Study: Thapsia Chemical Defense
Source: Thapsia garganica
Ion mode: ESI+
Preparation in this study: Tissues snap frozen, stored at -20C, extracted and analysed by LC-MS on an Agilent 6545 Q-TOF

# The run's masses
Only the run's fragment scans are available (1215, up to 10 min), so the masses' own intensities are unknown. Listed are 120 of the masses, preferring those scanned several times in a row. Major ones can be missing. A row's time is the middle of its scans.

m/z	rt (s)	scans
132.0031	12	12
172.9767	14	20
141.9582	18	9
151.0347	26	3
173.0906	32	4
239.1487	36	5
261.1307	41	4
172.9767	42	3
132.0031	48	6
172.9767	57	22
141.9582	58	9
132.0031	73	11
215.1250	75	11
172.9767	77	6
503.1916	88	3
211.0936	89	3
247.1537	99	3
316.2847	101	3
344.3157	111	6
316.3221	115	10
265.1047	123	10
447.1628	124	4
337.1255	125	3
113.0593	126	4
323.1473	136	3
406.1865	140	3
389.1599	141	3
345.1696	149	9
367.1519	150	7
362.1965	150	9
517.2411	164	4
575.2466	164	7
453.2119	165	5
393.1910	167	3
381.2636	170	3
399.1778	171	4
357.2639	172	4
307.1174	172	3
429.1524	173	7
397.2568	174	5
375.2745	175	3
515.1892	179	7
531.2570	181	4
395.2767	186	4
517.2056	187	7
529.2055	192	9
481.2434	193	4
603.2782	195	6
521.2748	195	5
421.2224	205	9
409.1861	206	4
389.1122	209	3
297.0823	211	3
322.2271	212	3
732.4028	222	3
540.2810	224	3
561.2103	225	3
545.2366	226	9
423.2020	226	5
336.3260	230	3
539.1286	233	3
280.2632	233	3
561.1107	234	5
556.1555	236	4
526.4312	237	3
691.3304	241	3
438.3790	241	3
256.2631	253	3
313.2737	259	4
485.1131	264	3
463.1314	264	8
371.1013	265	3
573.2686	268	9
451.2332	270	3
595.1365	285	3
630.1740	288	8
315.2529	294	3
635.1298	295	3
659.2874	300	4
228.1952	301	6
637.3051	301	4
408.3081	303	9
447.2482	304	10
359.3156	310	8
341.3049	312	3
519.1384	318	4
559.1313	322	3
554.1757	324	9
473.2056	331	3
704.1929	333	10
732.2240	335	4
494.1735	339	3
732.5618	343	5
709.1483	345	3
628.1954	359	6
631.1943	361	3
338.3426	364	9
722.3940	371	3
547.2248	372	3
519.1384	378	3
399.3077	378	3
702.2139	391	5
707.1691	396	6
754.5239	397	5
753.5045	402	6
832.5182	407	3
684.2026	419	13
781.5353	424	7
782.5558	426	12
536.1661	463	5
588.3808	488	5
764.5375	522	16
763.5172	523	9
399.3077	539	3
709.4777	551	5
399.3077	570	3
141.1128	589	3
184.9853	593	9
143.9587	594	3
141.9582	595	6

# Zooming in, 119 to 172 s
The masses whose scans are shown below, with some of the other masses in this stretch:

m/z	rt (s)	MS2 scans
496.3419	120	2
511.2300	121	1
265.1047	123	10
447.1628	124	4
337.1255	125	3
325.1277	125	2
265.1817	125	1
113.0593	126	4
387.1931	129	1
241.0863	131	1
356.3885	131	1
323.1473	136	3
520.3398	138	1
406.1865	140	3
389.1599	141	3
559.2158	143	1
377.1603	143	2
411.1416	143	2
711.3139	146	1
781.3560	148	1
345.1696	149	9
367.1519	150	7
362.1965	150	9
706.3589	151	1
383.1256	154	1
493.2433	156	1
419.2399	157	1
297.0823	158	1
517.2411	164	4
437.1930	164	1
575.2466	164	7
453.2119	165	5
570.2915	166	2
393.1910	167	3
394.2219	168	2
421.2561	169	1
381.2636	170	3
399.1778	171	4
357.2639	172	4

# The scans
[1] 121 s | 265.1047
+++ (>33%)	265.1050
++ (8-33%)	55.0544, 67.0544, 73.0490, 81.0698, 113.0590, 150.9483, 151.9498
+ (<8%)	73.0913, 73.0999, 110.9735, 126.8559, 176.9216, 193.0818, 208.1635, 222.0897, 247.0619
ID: Ion formula probably C12H18NaO5+. A better scan would help confirm this.

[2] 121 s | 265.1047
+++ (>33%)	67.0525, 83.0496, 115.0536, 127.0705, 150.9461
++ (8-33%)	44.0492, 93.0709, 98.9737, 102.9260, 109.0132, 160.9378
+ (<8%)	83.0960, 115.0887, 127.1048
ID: Ion formula probably C12H18NaO5+. A better scan would help confirm this.
Fragment ions:
- 115.0536: C9H7+
- 109.0132: C2H5O5+ (loss of C10H13Na)
- 93.0709: C7H9+ (loss of C5H9NaO5)
- 83.0496: C5H7O+ (loss of C7H11NaO4)

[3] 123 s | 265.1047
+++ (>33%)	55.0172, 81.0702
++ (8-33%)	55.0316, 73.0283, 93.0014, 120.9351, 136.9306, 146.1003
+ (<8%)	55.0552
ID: Ion formula probably C12H18NaO5+.
Fragment ions:
- 81.0702: C6H9+ (loss of C6H9NaO5)
- 73.0283: C3H5O2+ (loss of C9H13NaO3)
- 55.0552: C4H7+
- 55.0172: C3H3O+

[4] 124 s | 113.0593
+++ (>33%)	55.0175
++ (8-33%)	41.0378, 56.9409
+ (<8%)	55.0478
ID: Ion formula probably C6H9O2+.
Fragment ions:
- 55.0175: C3H3O+ (loss of C3H6O)
- 41.0378: C3H5+ (loss of C3H4O2)

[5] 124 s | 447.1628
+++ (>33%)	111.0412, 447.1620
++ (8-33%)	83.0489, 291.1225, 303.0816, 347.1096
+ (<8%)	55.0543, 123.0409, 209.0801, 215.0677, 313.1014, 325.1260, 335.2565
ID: Ion C21H28NaO9+, likely [M+Na]+ of C21H28O9; structure open.
Fragment ions:
- 447.1620: C21H28NaO9+ (precursor)
- 303.0816: C14H16NaO6+ (loss of C7H12O3)
- 291.1225: C16H19O5+ (loss of C5H9NaO4)
- 215.0677: C11H12NaO3+
- 209.0801: C11H13O4+
- 123.0409: C5H8NaO2+
- 111.0412: C4H8NaO2+
- 83.0489: C5H7O+
Possible structures for C21H28O9 [M+Na]+ (probability):
- CC=C(C)C(=O)OC(c1cc(OC)c2c(c1)OCO2)C(C)OC(=O)C(C)(O)C(C)O (in silico) 0.16
- something else 0.84

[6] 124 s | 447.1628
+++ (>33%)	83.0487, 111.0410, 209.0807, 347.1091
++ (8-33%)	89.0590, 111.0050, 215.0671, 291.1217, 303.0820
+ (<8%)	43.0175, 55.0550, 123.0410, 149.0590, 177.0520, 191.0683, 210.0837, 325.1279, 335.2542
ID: Ion C21H28NaO9+, likely [M+Na]+ of C21H28O9; structure open.
Fragment ions:
- 347.1091: C16H20NaO7+ (loss of C5H8O2)
- 325.1279: C16H21O7+ (loss of C5H7NaO2)
- 303.0820: C14H16NaO6+ (loss of C7H12O3)
- 215.0671: C11H12NaO3+
- 209.0807: C11H13O4+
- 191.0683: C9H12NaO3+
- 123.0410: C5H8NaO2+
- 111.0410: C4H8NaO2+
- 111.0050: C3H4NaO3+
- 89.0590: C4H9O2+
- 83.0487: C5H7O+
- 55.0550: C4H7+
Possible structures for C21H28O9 [M+Na]+ (probability):
- CC=C(C)C(=O)OC(c1cc(OC)c2c(c1)OCO2)C(C)OC(=O)C(C)(O)C(C)O (in silico) 0.16
- something else 0.84

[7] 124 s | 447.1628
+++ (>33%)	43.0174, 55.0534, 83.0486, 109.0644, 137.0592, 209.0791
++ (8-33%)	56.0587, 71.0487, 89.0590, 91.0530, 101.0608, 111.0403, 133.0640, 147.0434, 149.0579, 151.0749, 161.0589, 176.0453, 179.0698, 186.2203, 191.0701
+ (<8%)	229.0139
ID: Ion C21H28NaO9+, likely [M+Na]+ of C21H28O9; structure open.
Fragment ions:
- 191.0701: C11H11O3+
- 179.0698: C10H11O3+
- 161.0589: C10H9O2+
- 151.0749: C9H11O2+
- 149.0579: C7H10NaO2+
- 147.0434: C9H7O2+
- 137.0592: C8H9O2+
- 133.0640: C9H9O+
- 111.0403: C4H8NaO2+
- 109.0644: C7H9O+
- 91.0530: C7H7+
- 89.0590: C4H9O2+
- 83.0486: C5H7O+
- 71.0487: C4H7O+
- 55.0534: C4H7+
- 43.0174: C2H3O+

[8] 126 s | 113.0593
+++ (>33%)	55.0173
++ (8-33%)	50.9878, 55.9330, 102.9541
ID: Ion formula probably C6H9O2+. A better scan would help confirm this.
Fragment ions:
- 55.0173: C3H3O+ (loss of C3H6O)

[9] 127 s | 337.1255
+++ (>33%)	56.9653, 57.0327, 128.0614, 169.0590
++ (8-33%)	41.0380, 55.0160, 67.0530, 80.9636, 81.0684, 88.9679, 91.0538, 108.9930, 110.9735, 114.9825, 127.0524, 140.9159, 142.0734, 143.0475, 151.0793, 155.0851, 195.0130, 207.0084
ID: The ion is C15H22NaO7+. A better scan would help confirm this. Some main peaks are unassigned, so the spectrum may be mixed.

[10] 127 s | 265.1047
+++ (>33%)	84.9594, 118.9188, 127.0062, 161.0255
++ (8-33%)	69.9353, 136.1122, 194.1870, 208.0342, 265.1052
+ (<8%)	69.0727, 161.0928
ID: Ion formula probably C12H18NaO5+. A better scan would help confirm this. Some main peaks are unassigned, so the spectrum may be mixed.

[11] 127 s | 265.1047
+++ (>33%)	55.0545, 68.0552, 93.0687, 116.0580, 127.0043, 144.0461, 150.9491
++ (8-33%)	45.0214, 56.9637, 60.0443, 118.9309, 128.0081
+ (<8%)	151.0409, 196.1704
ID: Ion formula probably C12H18NaO5+. A better scan would help confirm this. Some main peaks are unassigned, so the spectrum may be mixed.

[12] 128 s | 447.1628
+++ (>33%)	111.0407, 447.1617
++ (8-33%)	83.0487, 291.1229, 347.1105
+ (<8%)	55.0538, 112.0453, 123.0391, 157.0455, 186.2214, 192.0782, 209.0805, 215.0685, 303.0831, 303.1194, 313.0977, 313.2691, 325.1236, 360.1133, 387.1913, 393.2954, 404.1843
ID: Ion C21H28NaO9+, likely [M+Na]+ of C21H28O9; structure open.
Fragment ions:
- 447.1617: C21H28NaO9+ (precursor)
- 325.1236: C14H22NaO7+ (loss of C7H6O2)
- 303.0831: C14H16NaO6+ (loss of C7H12O3)
- 291.1229: C16H19O5+ (loss of C5H9NaO4)
- 209.0805: C11H13O4+
- 111.0407: C4H8NaO2+
- 83.0487: C5H7O+
- 55.0538: C4H7+
Possible structures for C21H28O9 [M+Na]+ (probability):
- CC=C(C)C(=O)OC(c1cc(OC)c2c(c1)OCO2)C(C)OC(=O)C(C)(O)C(C)O (in silico) 0.16
- something else 0.84

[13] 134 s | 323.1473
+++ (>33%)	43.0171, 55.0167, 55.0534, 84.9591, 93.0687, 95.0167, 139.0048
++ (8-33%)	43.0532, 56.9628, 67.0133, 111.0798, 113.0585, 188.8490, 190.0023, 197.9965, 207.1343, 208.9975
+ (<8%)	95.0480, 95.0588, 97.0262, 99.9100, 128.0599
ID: Ion formula probably C15H24NaO6+. A better scan would help confirm this. Some main peaks are unassigned, so the spectrum may be mixed.

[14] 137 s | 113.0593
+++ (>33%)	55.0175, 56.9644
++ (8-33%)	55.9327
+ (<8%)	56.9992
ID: The ion is C6H9O2+. A better scan would help confirm this. Some main peaks are unassigned, so the spectrum may be mixed.

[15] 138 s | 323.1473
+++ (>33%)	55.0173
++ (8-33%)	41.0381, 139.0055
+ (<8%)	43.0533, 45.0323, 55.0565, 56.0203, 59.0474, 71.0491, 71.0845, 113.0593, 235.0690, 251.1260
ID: Ion formula probably C15H24NaO6+. A better scan would help confirm this.
Fragment ions:
- 113.0593: C6H9O2+
- 71.0845: C5H11+
- 55.0173: C3H3O+
- 45.0323: C2H5O+
- 43.0533: C3H7+
- 41.0381: C3H5+
Possible structures for C15H24O6 [M+Na]+ (probability):
- 2-[2-(2-prop-2-enoyloxypropoxy)propoxy]propyl prop-2-enoate, C=CC(=O)OCC(C)OCC(C)OCC(C)OC(=O)C=C 0.25
- C=CC(=O)OC(C)COCC(C)OCC(C)OC(=O)C=C 0.04
- C=CC(=O)OCCOCC(C)(C)COCCOC(=O)C=C 0.03
- something else 0.68

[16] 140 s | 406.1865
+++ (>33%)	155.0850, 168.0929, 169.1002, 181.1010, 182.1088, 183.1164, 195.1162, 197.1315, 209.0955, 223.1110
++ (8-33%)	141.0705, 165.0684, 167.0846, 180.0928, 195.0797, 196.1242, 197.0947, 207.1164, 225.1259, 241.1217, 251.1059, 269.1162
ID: Reads as calcium adduct ion (CaC17H34O8+).

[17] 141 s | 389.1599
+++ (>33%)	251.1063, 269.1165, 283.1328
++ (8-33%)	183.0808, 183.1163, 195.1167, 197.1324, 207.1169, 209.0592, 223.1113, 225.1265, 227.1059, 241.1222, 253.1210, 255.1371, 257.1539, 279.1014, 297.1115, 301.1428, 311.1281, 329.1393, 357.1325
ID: Reads as calcium adduct ion (CaC18H27N3O4+).

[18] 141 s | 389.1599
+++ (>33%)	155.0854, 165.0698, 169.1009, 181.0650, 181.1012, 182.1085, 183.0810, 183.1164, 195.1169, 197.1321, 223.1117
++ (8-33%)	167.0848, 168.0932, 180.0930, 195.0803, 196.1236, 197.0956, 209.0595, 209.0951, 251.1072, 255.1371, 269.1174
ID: Reads as calcium adduct ion (CaC18H27N3O4+).

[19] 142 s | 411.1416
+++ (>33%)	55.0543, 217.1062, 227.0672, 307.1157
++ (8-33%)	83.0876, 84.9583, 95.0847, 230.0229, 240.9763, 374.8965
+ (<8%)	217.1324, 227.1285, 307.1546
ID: Ion formula probably C21H24NaO7+.
Fragment ions:
- 307.1546: C17H23O5+ (loss of C4HNaO2)
- 227.0672: C12H12NaO3+ (loss of C9H12O4)
- 217.1062: C10H17O5+ (loss of C11H7NaO2)
- 95.0847: C7H11+
- 55.0543: C4H7+

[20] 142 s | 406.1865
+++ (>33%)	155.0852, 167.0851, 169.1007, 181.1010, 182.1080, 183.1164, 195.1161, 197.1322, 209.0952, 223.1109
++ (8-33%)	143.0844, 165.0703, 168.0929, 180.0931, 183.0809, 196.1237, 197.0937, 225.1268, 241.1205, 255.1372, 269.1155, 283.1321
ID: Reads as calcium adduct ion (CaC17H34O8+).

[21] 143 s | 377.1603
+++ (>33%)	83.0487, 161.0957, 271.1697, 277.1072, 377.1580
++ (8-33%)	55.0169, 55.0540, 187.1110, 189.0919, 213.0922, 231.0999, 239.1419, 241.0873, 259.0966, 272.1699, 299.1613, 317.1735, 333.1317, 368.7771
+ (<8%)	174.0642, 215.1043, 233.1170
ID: Ion C20H25O7+, likely [M+H]+ of C20H24O7; structure open.
Fragment ions:
- 377.1580: C20H25O7+ (precursor)
- 333.1317: C18H21O6+ (loss of C2H4O)
- 299.1613: C19H23O3+ (loss of CH2O4)
- 277.1072: C15H17O5+ (loss of C5H8O2)
- 271.1697: C18H23O2+ (loss of C2H2O5)
- 259.0966: C15H15O4+ (loss of C5H10O3)
- 239.1419: C17H19O+ (loss of C3H6O6)
- 233.1170: C14H17O3+ (loss of C6H8O4)
- 231.0999: C14H15O3+ (loss of C6H10O4)
- 189.0919: C12H13O2+ (loss of C8H12O5)
- 187.1110: C13H15O+ (loss of C7H10O6)
- 161.0957: C11H13O+
- 83.0487: C5H7O+
- 55.0540: C4H7+
- 55.0169: C3H3O+

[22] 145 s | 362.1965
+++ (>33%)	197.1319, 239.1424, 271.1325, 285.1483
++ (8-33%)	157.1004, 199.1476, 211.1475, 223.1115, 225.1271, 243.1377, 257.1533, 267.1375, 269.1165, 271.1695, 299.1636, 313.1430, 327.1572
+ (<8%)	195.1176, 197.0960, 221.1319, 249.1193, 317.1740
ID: Reads as calcium adduct ion (CaC16H34O6+).

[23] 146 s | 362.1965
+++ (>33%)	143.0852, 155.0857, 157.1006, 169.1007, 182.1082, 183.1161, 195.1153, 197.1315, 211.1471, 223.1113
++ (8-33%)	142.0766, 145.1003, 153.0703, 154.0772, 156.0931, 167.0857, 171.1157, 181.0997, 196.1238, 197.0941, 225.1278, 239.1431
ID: Reads as calcium adduct ion (CaC16H34O6+).

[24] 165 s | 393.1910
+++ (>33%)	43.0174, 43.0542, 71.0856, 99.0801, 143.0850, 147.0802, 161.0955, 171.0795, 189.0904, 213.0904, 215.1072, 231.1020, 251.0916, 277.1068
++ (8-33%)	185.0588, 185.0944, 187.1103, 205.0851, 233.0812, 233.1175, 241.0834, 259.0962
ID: Ion C21H29O7+, likely [M+H]+ of C21H28O7; structure open.
Fragment ions:
- 277.1068: C15H17O5+ (loss of C6H12O2)
- 259.0962: C15H15O4+ (loss of C6H14O3)
- 251.0916: C13H15O5+ (loss of C8H14O2)
- 233.1175: C14H17O3+ (loss of C7H12O4)
- 233.0812: C13H13O4+ (loss of C8H16O3)
- 231.1020: C14H15O3+ (loss of C7H14O4)
- 215.1072: C14H15O2+ (loss of C7H14O5)
- 213.0904: C14H13O2+ (loss of C7H16O5)
- 205.0851: C12H13O3+ (loss of C9H16O4)
- 189.0904: C12H13O2+
- 187.1103: C13H15O+
- 185.0944: C13H13O+
- 185.0588: C12H9O2+
- 171.0795: C12H11O+
- 161.0955: C11H13O+
- 147.0802: C10H11O+
- 143.0850: C11H11+
- 99.0801: C6H11O+
- 71.0856: C5H11+
- 43.0542: C3H7+
- 43.0174: C2H3O+

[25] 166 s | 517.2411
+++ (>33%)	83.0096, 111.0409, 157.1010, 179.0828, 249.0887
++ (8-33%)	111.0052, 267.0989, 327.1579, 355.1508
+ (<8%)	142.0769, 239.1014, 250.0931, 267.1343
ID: Ion C26H38NaO9+, likely [M+Na]+ of C26H38O9; structure open. Another ion of the same compound would help confirm this.
Fragment ions:
- 355.1508: C19H24NaO5+ (loss of C7H14O4)
- 267.1343: C16H20NaO2+
- 267.0989: C15H16NaO3+
- 157.1010: C12H13+
- 111.0409: C4H8NaO2+
- 111.0052: C3H4NaO3+
- 83.0096: C2H4NaO2+

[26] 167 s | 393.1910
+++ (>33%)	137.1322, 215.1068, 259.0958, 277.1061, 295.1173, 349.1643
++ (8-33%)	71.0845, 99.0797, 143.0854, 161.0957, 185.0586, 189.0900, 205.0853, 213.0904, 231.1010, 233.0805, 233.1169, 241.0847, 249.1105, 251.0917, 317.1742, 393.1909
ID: Reads as metal adduct ion.

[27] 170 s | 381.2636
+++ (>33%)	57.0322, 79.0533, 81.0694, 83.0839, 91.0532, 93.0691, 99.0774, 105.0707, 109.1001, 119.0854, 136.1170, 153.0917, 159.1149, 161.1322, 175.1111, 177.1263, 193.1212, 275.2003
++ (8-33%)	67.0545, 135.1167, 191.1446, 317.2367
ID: Ion formula probably C22H37O5+.
Fragment ions:
- 275.2003: C18H27O2+ (loss of C4H10O3)
- 193.1212: C12H17O2+ (loss of C10H20O3)
- 177.1263: C12H17O+
- 175.1111: C12H15O+
- 161.1322: C12H17+
- 153.0917: C9H13O2+
- 135.1167: C10H15+
- 119.0854: C9H11+
- 109.1001: C8H13+
- 105.0707: C8H9+
- 93.0691: C7H9+
- 91.0532: C7H7+
- 81.0694: C6H9+
- 79.0533: C6H7+
- 67.0545: C5H7+
- 57.0322: C3H5O+
Possible structures for C22H36O5 [M+H]+ (probability):
- Limaprost, CCCCC(C)CC(O)C=CC1C(O)CC(=O)C1CCCCC=CC(=O)O 0.26
- something else 0.74

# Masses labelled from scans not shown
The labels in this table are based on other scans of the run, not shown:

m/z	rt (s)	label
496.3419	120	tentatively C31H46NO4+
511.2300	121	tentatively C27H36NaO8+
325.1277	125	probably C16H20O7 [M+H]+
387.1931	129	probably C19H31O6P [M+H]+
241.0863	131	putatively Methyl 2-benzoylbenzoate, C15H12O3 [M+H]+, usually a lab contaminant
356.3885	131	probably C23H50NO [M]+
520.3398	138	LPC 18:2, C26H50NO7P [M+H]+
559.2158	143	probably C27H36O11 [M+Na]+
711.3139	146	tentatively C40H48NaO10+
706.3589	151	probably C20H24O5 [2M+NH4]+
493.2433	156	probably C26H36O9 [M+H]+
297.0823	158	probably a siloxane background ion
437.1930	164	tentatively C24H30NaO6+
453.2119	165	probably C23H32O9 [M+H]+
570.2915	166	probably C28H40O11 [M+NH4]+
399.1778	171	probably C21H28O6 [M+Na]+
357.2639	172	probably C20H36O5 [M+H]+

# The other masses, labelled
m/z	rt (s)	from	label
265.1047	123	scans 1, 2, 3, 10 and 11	tentatively C12H18NaO5+
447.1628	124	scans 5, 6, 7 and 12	probably C21H28O9 [M+Na]+
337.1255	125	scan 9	probably C15H22NaO7+ (the spectrum may be mixed)
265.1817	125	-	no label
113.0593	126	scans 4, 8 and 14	tentatively C6H9O2+
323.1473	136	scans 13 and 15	tentatively C15H24NaO6+ (the spectrum may be mixed)
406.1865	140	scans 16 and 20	probably a calcium adduct ion
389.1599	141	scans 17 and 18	probably a calcium adduct ion
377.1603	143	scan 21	probably C20H24O7 [M+H]+
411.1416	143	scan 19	tentatively C21H24NaO7+
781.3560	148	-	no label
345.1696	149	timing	probably [M+H]+ of the molecule that gives 706.3589 (C20H24O5)
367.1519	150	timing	probably [M+Na]+ of the molecule that gives 706.3589 (C20H24O5)
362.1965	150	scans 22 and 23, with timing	probably [M+NH4]+ of the molecule that gives 706.3589 (C20H24O5)
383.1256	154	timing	probably [M+K]+ of the molecule that gives 706.3589 (C20H24O5)
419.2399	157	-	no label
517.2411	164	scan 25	probably C26H38O9 [M+Na]+
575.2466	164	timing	probably [M+Na]+ of the molecule that gives 570.2915 (C28H40O11)
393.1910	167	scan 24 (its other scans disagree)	probably C21H28O7 [M+H]+
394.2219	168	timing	probably [M+NH4]+ of the molecule that gives 399.1778 (C21H28O6)
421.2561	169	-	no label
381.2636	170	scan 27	tentatively C22H37O5+

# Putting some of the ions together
- At 151 s, 5 masses probably come from one molecule, C20H24O5: 706.3589 [2M+NH4]+, 345.1696 [M+H]+, 367.1519 [M+Na]+, 362.1965 [M+NH4]+ and 383.1256 [M+K]+.
- At 166 s, 2 masses probably come from one molecule, C28H40O11: 570.2915 [M+NH4]+ and 575.2466 [M+Na]+.
- At 171 s, 2 masses probably come from one molecule, C21H28O6: 399.1778 [M+Na]+ and 394.2219 [M+NH4]+.